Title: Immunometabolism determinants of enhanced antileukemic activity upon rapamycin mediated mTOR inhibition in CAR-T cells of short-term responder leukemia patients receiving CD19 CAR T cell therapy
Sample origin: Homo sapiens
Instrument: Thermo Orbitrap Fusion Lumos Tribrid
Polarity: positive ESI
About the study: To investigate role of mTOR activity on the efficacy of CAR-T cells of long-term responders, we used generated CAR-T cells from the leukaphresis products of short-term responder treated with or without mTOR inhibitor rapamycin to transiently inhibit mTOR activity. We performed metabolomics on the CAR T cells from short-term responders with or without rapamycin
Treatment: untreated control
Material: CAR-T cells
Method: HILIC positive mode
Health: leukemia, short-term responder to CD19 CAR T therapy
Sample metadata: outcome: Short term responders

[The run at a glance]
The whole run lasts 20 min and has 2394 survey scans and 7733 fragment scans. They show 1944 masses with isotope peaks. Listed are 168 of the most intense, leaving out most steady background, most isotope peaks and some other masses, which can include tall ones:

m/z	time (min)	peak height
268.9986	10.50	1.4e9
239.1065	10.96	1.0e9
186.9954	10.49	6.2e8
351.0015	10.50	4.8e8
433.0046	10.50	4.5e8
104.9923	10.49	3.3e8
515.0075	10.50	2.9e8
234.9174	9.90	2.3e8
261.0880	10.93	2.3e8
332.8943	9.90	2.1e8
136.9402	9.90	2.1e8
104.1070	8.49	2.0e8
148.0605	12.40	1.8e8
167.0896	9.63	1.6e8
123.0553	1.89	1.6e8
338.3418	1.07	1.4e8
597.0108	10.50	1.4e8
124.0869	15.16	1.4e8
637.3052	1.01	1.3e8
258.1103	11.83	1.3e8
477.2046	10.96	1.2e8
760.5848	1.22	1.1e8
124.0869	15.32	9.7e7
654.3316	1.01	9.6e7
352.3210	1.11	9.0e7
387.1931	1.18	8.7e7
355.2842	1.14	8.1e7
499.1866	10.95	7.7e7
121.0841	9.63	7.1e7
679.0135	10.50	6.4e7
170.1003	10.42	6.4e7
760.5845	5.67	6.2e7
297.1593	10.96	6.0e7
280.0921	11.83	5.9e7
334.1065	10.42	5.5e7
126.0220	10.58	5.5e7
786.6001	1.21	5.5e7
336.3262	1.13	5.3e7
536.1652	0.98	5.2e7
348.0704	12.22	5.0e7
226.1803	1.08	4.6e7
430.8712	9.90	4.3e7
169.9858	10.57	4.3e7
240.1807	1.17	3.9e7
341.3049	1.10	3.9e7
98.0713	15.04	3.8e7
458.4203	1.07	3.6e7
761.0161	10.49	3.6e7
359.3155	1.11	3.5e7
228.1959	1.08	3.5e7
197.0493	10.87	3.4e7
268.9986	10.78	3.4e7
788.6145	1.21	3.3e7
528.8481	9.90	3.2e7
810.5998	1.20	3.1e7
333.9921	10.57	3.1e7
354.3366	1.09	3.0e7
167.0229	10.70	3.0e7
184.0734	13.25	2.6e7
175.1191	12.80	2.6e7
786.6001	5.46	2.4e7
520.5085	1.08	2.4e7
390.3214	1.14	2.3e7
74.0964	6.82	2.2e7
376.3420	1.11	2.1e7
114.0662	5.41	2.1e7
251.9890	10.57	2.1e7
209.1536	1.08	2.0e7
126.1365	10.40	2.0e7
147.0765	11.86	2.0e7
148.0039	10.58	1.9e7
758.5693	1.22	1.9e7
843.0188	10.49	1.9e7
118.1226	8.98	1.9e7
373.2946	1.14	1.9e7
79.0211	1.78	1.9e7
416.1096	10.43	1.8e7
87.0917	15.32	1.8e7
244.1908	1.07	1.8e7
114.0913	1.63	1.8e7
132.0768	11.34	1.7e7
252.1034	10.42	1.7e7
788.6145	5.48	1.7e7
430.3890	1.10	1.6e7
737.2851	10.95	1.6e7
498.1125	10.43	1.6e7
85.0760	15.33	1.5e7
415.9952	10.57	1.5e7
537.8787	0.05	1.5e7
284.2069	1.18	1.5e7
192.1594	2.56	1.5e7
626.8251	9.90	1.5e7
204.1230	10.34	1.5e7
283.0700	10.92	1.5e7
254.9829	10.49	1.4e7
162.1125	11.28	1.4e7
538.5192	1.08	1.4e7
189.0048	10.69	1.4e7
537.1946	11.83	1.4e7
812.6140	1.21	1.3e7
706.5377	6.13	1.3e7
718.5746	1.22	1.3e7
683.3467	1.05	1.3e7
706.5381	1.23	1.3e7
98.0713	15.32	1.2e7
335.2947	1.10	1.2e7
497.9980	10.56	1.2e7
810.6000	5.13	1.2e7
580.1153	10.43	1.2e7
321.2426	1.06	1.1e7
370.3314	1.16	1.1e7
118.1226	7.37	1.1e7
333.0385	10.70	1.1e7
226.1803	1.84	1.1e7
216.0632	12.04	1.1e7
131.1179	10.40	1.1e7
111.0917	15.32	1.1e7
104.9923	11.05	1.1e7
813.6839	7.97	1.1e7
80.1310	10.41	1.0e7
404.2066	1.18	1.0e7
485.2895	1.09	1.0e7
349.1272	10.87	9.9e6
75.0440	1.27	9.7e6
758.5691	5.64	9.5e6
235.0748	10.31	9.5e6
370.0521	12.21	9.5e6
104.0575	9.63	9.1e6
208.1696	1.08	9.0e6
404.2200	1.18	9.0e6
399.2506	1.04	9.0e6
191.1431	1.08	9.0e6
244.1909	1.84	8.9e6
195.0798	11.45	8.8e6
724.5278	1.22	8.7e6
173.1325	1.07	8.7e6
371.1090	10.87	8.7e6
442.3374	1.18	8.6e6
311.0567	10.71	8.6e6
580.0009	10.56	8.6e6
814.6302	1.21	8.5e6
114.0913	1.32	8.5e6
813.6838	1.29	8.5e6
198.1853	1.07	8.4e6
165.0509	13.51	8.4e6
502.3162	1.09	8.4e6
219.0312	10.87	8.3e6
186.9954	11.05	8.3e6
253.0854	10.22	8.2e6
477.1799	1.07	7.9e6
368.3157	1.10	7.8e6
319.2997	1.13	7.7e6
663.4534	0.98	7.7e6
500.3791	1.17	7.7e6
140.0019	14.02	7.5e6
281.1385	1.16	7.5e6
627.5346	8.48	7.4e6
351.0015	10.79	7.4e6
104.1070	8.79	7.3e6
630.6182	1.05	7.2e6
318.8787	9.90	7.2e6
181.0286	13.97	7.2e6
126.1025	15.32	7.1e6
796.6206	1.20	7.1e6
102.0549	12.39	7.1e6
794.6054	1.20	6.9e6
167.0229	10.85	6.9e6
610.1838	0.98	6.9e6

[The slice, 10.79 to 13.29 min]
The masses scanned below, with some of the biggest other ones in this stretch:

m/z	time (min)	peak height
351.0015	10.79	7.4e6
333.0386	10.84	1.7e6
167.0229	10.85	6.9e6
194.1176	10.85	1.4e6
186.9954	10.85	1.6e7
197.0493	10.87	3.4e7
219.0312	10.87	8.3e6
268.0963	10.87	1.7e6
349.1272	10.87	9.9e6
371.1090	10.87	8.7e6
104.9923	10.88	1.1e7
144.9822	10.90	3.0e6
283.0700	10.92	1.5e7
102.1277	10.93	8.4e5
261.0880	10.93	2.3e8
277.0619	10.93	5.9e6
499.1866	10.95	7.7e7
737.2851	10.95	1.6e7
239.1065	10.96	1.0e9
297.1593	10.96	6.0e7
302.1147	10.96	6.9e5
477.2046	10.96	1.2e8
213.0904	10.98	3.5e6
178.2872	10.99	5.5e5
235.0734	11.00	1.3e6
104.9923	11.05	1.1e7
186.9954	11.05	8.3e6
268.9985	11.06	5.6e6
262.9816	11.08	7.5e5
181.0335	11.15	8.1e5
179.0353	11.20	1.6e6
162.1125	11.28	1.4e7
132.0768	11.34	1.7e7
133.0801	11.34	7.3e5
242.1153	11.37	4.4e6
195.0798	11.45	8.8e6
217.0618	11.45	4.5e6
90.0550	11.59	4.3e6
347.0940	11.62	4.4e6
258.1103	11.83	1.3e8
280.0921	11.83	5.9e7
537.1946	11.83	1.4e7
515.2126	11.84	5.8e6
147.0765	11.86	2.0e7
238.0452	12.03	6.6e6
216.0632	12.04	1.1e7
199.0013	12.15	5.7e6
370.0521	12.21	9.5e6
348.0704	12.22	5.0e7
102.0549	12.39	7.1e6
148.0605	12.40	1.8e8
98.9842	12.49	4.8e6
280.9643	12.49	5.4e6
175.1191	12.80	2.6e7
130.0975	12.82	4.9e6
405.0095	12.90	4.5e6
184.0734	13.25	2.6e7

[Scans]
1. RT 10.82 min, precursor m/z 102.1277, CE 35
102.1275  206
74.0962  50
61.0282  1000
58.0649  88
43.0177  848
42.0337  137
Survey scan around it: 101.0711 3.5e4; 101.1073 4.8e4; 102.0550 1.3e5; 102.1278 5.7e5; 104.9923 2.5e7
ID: Composition C6H16N+; not identified further. Some main peaks are unassigned, so the spectrum may be mixed.

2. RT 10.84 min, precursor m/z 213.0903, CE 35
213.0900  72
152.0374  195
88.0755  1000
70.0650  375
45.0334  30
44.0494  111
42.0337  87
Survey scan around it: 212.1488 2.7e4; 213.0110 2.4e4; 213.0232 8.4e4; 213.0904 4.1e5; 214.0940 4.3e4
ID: [M+H]+ of C6H16N2O4S, probably 2-[2-(2-hydroxyethylamino)ethylamino]ethanesulfonic acid, O=S(=O)(O)CCNCCNCCO. (p = 0.75). Class: Organic sulfonic acids and derivatives.
Candidates for C6H16N2O4S [M+H]+, with the chance of each:
- 2-[2-(2-hydroxyethylamino)ethylamino]ethanesulfonic acid, O=S(=O)(O)CCNCCNCCO 75%
- not listed 25%
Peaks:
- 42.0337 C2H4N+
- 44.0494 C2H6N+ (loss of C4H11NO4S)
- 70.0650 C4H8N+
- 88.0755 C4H10NO+ (loss of C2H7NO3S)
- 152.0374 C4H10NO3S+ (loss of C2H7NO)
- 213.0900 precursor

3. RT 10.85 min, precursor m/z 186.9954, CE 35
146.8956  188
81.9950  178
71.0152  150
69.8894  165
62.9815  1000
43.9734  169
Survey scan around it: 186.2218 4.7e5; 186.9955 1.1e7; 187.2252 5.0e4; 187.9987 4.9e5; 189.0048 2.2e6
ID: Likely inorganic or metal-containing ion. (p = 0.65)

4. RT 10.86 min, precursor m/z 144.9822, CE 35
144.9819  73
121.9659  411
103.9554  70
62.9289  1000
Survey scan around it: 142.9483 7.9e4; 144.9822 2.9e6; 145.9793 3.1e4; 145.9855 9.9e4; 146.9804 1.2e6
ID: Likely inorganic or metal-containing ion. (p = 0.80)

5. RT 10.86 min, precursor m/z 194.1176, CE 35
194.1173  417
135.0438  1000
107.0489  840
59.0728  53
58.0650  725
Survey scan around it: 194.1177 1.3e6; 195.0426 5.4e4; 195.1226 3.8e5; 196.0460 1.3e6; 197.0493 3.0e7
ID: Tentatively (4-carboxyphenyl)methyl-trimethylazanium, C[N+](C)(C)Cc1ccc(C(=O)O)cc1 or a related isomer (C11H16NO2, [M]+). (p = 0.52).
Candidates for C11H16NO2 [M]+, with the chance of each:
- (4-carboxyphenyl)methyl-trimethylazanium, C[N+](C)(C)Cc1ccc(C(=O)O)cc1 41%
- (3-carboxyphenyl)methyl-trimethylazanium, C[N+](C)(C)Cc1cccc(C(=O)O)c1 6%
- not listed 53%
Peaks:
- 58.0650 C3H8N+ (loss of C8H8O2)
- 107.0489 C7H7O+ (loss of C4H9NO)
- 135.0438 C8H7O2+ (loss of C3H9N)
- 194.1173 precursor

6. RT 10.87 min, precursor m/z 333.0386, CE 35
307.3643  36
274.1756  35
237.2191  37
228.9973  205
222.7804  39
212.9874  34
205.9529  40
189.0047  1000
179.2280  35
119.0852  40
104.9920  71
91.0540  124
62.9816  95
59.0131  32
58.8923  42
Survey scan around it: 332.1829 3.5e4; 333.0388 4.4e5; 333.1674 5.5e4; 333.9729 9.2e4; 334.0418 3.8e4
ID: Tentative formulas, best first: C11H13N2O8S+ 0.70. If right, neutral C11H12N2O8S, [M+H]+. If C11H13N2O8S+: assigned product ions: 228.9973 C8H5O8+, 119.0852 C9H11+, 91.0540 C7H7+.

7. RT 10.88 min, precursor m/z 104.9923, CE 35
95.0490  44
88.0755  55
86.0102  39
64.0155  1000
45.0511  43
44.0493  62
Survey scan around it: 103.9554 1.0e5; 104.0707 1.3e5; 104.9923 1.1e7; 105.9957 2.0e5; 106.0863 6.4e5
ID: Not annotated.

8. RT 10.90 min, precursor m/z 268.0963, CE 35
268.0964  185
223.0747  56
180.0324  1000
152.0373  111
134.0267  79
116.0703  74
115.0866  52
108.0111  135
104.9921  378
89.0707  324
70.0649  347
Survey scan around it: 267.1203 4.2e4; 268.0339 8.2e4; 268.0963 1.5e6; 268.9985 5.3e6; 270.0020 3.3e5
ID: Small ions: 116.0703 C5H10NO2+, 115.0866 C5H11N2O+, 89.0707 C3H9N2O+, 70.0649 C4H8N+.

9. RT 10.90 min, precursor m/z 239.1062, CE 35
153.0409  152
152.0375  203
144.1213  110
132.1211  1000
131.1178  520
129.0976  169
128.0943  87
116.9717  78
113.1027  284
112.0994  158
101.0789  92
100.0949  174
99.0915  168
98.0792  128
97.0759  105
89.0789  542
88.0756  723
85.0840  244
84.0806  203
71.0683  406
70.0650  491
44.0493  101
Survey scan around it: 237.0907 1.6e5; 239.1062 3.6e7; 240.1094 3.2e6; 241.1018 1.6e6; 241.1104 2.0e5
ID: Composition C8H19N2O4S+; not identified further. Some main peaks are unassigned, so the spectrum may be mixed.

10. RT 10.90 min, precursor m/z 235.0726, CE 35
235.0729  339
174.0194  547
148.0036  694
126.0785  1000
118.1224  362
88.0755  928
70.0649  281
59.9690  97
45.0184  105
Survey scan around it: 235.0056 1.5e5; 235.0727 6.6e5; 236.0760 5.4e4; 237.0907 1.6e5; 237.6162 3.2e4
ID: [M+Na]+ of C6H16N2O4S, probably 2-[2-(2-hydroxyethylamino)ethylamino]ethanesulfonic acid, O=S(=O)(O)CCNCCNCCO. (p = 0.70). Class: Organic sulfonic acids and derivatives. This ion alone may not settle the call.
Peaks:
- 70.0649 C4H8N+
- 88.0755 C4H10NO+ (loss of C2H6NNaO3S)
- 118.1224 C6H16NO+ (loss of NNaO3S)
- 148.0036 C2H7NNaO3S+ (loss of C4H9NO)
- 174.0194 C4H9NNaO3S+ (loss of C2H7NO)
- 235.0729 precursor

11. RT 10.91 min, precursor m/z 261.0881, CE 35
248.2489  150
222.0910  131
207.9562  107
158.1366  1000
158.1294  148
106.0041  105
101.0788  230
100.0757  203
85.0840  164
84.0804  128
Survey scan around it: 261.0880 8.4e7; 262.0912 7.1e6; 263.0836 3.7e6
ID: Composition C8H18N2NaO4S+; not identified further. This ion alone may not settle the call. Some main peaks are unassigned, so the spectrum may be mixed.

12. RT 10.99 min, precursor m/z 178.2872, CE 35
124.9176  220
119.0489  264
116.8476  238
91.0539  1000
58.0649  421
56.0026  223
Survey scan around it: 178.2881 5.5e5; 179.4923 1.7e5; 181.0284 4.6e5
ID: Not annotated.

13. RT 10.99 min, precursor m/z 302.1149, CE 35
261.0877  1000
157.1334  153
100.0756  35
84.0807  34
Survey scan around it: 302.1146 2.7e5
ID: Best ion formula, uncertain: C10H21N3NaO4S+. This ion alone may not settle the call. (p = 0.89).
Peaks:
- 157.1334 C8H17N2O+ (loss of C2H4NNaO3S)
- 261.0877 C8H18N2NaO4S+ (loss of C2H3N)

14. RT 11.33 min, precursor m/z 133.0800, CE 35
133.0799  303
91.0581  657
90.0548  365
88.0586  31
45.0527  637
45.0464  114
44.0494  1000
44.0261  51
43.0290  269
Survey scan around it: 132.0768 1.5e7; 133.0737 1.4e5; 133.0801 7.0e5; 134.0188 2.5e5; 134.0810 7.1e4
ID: [M+H]+ of C4H9N3O2, probably Creatine, CN(CC(=O)O)C(=N)N. (p = 0.85) Class: Carboxylic acids and derivatives. The selected precursor is its M+1 isotope peak.

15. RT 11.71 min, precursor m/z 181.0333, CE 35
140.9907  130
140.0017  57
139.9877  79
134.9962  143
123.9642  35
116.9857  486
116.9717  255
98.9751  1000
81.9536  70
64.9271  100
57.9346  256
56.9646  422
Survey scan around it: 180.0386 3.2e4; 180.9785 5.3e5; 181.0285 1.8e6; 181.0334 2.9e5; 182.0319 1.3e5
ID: Likely inorganic or metal-containing ion. (p = 0.80) The spectrum may be mixed.

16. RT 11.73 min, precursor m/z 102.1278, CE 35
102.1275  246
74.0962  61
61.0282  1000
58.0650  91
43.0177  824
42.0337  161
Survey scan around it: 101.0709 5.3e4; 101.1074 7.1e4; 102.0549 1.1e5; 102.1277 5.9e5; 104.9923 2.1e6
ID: Composition C6H16N+; not identified further. Some main peaks are unassigned, so the spectrum may be mixed.

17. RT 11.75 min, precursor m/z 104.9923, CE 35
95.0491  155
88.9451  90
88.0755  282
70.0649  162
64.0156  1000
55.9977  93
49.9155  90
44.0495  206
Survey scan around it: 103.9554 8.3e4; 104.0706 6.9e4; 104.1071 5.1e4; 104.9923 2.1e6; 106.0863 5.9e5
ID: No annotation.

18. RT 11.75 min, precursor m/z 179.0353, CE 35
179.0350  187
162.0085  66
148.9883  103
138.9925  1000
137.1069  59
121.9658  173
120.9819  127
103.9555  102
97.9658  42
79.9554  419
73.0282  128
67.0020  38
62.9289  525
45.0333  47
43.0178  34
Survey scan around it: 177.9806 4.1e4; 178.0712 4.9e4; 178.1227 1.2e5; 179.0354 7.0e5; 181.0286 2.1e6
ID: Small ions: 73.0282 C3H5O2+.

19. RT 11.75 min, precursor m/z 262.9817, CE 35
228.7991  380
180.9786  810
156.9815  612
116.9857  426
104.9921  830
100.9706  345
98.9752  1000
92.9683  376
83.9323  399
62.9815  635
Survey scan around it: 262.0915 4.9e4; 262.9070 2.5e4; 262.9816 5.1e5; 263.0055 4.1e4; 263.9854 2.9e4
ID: Likely inorganic or metal-containing ion. (p = 0.80)

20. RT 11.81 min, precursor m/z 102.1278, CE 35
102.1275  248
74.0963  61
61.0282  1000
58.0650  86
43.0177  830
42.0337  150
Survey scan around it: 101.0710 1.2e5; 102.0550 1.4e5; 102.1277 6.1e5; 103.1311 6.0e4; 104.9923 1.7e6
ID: Composition C6H16N+; not identified further. Some main peaks are unassigned, so the spectrum may be mixed.

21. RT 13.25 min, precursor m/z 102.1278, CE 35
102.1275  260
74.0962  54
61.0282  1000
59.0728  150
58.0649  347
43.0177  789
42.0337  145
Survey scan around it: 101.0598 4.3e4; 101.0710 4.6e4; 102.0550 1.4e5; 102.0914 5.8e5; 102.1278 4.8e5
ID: Composition C6H16N+; not identified further. Some main peaks are unassigned, so the spectrum may be mixed. The spectrum may be mixed.

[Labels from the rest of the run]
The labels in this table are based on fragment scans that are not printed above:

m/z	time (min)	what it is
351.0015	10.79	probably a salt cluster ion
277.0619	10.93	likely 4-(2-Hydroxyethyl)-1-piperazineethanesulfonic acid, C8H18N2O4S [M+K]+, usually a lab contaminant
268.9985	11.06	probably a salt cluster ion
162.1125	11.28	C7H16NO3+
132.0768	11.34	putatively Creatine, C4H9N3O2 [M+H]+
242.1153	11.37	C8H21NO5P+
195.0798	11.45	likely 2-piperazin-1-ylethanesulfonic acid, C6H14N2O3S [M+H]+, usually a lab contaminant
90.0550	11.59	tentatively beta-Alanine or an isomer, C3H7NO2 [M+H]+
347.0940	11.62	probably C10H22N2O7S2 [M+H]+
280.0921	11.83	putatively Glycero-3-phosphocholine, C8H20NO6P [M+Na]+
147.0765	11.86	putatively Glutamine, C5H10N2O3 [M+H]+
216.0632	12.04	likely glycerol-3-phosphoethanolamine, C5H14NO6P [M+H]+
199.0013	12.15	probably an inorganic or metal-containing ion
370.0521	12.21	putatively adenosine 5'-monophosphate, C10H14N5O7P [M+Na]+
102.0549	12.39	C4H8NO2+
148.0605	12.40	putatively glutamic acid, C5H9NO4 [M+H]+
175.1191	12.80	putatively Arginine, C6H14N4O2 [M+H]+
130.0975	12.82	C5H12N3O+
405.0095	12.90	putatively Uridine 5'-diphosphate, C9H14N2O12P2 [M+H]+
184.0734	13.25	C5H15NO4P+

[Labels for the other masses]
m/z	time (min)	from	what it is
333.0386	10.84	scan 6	unknown
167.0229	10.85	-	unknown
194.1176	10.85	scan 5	tentatively (4-carboxyphenyl)methyl-trimethylazanium or an isomer, C11H16NO2 [M]+, usually a lab contaminant
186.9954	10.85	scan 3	probably an inorganic or metal-containing ion
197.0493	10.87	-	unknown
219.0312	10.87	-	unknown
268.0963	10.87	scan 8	unknown
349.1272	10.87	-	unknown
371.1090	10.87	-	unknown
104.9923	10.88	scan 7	unknown
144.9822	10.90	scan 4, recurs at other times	probably an inorganic or metal-containing ion (perhaps background, or a peak's tail)
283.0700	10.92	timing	probably [M+2Na-H]+ of the molecule that gives 277.0619 (C8H18N2O4S), usually a lab contaminant
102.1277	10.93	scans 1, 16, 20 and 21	probably C6H16N+ (the spectrum may be mixed)
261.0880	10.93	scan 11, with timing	probably [M+Na]+ of the molecule that gives 277.0619 (C8H18N2O4S), usually a lab contaminant
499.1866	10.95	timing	probably [2M+Na]+ of the molecule that gives 277.0619 (C8H18N2O4S), usually a lab contaminant
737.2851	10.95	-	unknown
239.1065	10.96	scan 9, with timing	probably [M+H]+ of the molecule that gives 277.0619 (C8H18N2O4S), usually a lab contaminant
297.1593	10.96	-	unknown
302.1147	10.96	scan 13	tentatively C10H21N3NaO4S+
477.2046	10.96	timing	probably [2M+H]+ of the molecule that gives 277.0619 (C8H18N2O4S), usually a lab contaminant
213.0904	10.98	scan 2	likely 2-[2-(2-hydroxyethylamino)ethylamino]ethanesulfonic acid, C6H16N2O4S [M+H]+, usually a lab contaminant
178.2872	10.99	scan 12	unknown
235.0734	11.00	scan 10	likely 2-[2-(2-hydroxyethylamino)ethylamino]ethanesulfonic acid, C6H16N2O4S [M+Na]+, usually a lab contaminant
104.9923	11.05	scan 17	unknown
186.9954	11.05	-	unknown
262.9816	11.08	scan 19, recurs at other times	probably an inorganic or metal-containing ion (perhaps background, or a peak's tail)
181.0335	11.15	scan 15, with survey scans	probably an isotope peak of 179.0353
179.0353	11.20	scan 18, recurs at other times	unknown (perhaps background, or a peak's tail)
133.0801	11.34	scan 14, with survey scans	probably an isotope peak of 132.0768
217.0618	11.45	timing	probably [M+Na]+ of the molecule that gives 195.0798 (likely 2-piperazin-1-ylethanesulfonic acid), usually a lab contaminant
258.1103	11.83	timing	probably [M+H]+ of the molecule that gives 280.0921 (putatively Glycero-3-phosphocholine)
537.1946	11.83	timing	probably [2M+Na]+ of the molecule that gives 280.0921 (putatively Glycero-3-phosphocholine)
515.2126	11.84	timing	probably [2M+H]+ of the molecule that gives 280.0921 (putatively Glycero-3-phosphocholine)
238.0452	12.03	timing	probably [M+Na]+ of the molecule that gives 216.0632 (likely glycerol-3-phosphoethanolamine)
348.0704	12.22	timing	probably [M+H]+ of the molecule that gives 370.0521 (putatively adenosine 5'-monophosphate)
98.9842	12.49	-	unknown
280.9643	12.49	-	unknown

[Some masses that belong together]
- At 10.93 min, 6 masses probably come from one molecule, likely 4-(2-Hydroxyethyl)-1-piperazineethanesulfonic acid (C8H18N2O4S), usually a lab contaminant: 277.0619 [M+K]+, 239.1065 [M+H]+, 261.0880 [M+Na]+, 283.0700 [M+2Na-H]+, 477.2046 [2M+H]+ and 499.1866 [2M+Na]+.
- At 11.45 min, 2 masses probably come from one molecule, likely 2-piperazin-1-ylethanesulfonic acid (C6H14N2O3S), usually a lab contaminant: 195.0798 [M+H]+ and 217.0618 [M+Na]+.
- At 11.83 min, 4 masses probably come from one molecule, putatively Glycero-3-phosphocholine (C8H20NO6P): 280.0921 [M+Na]+, 258.1103 [M+H]+, 515.2126 [2M+H]+ and 537.1946 [2M+Na]+.
- At 12.04 min, 2 masses probably come from one molecule, likely glycerol-3-phosphoethanolamine (C5H14NO6P): 216.0632 [M+H]+ and 238.0452 [M+Na]+.
- At 12.21 min, 2 masses probably come from one molecule, putatively adenosine 5'-monophosphate (C10H14N5O7P): 370.0521 [M+Na]+ and 348.0704 [M+H]+.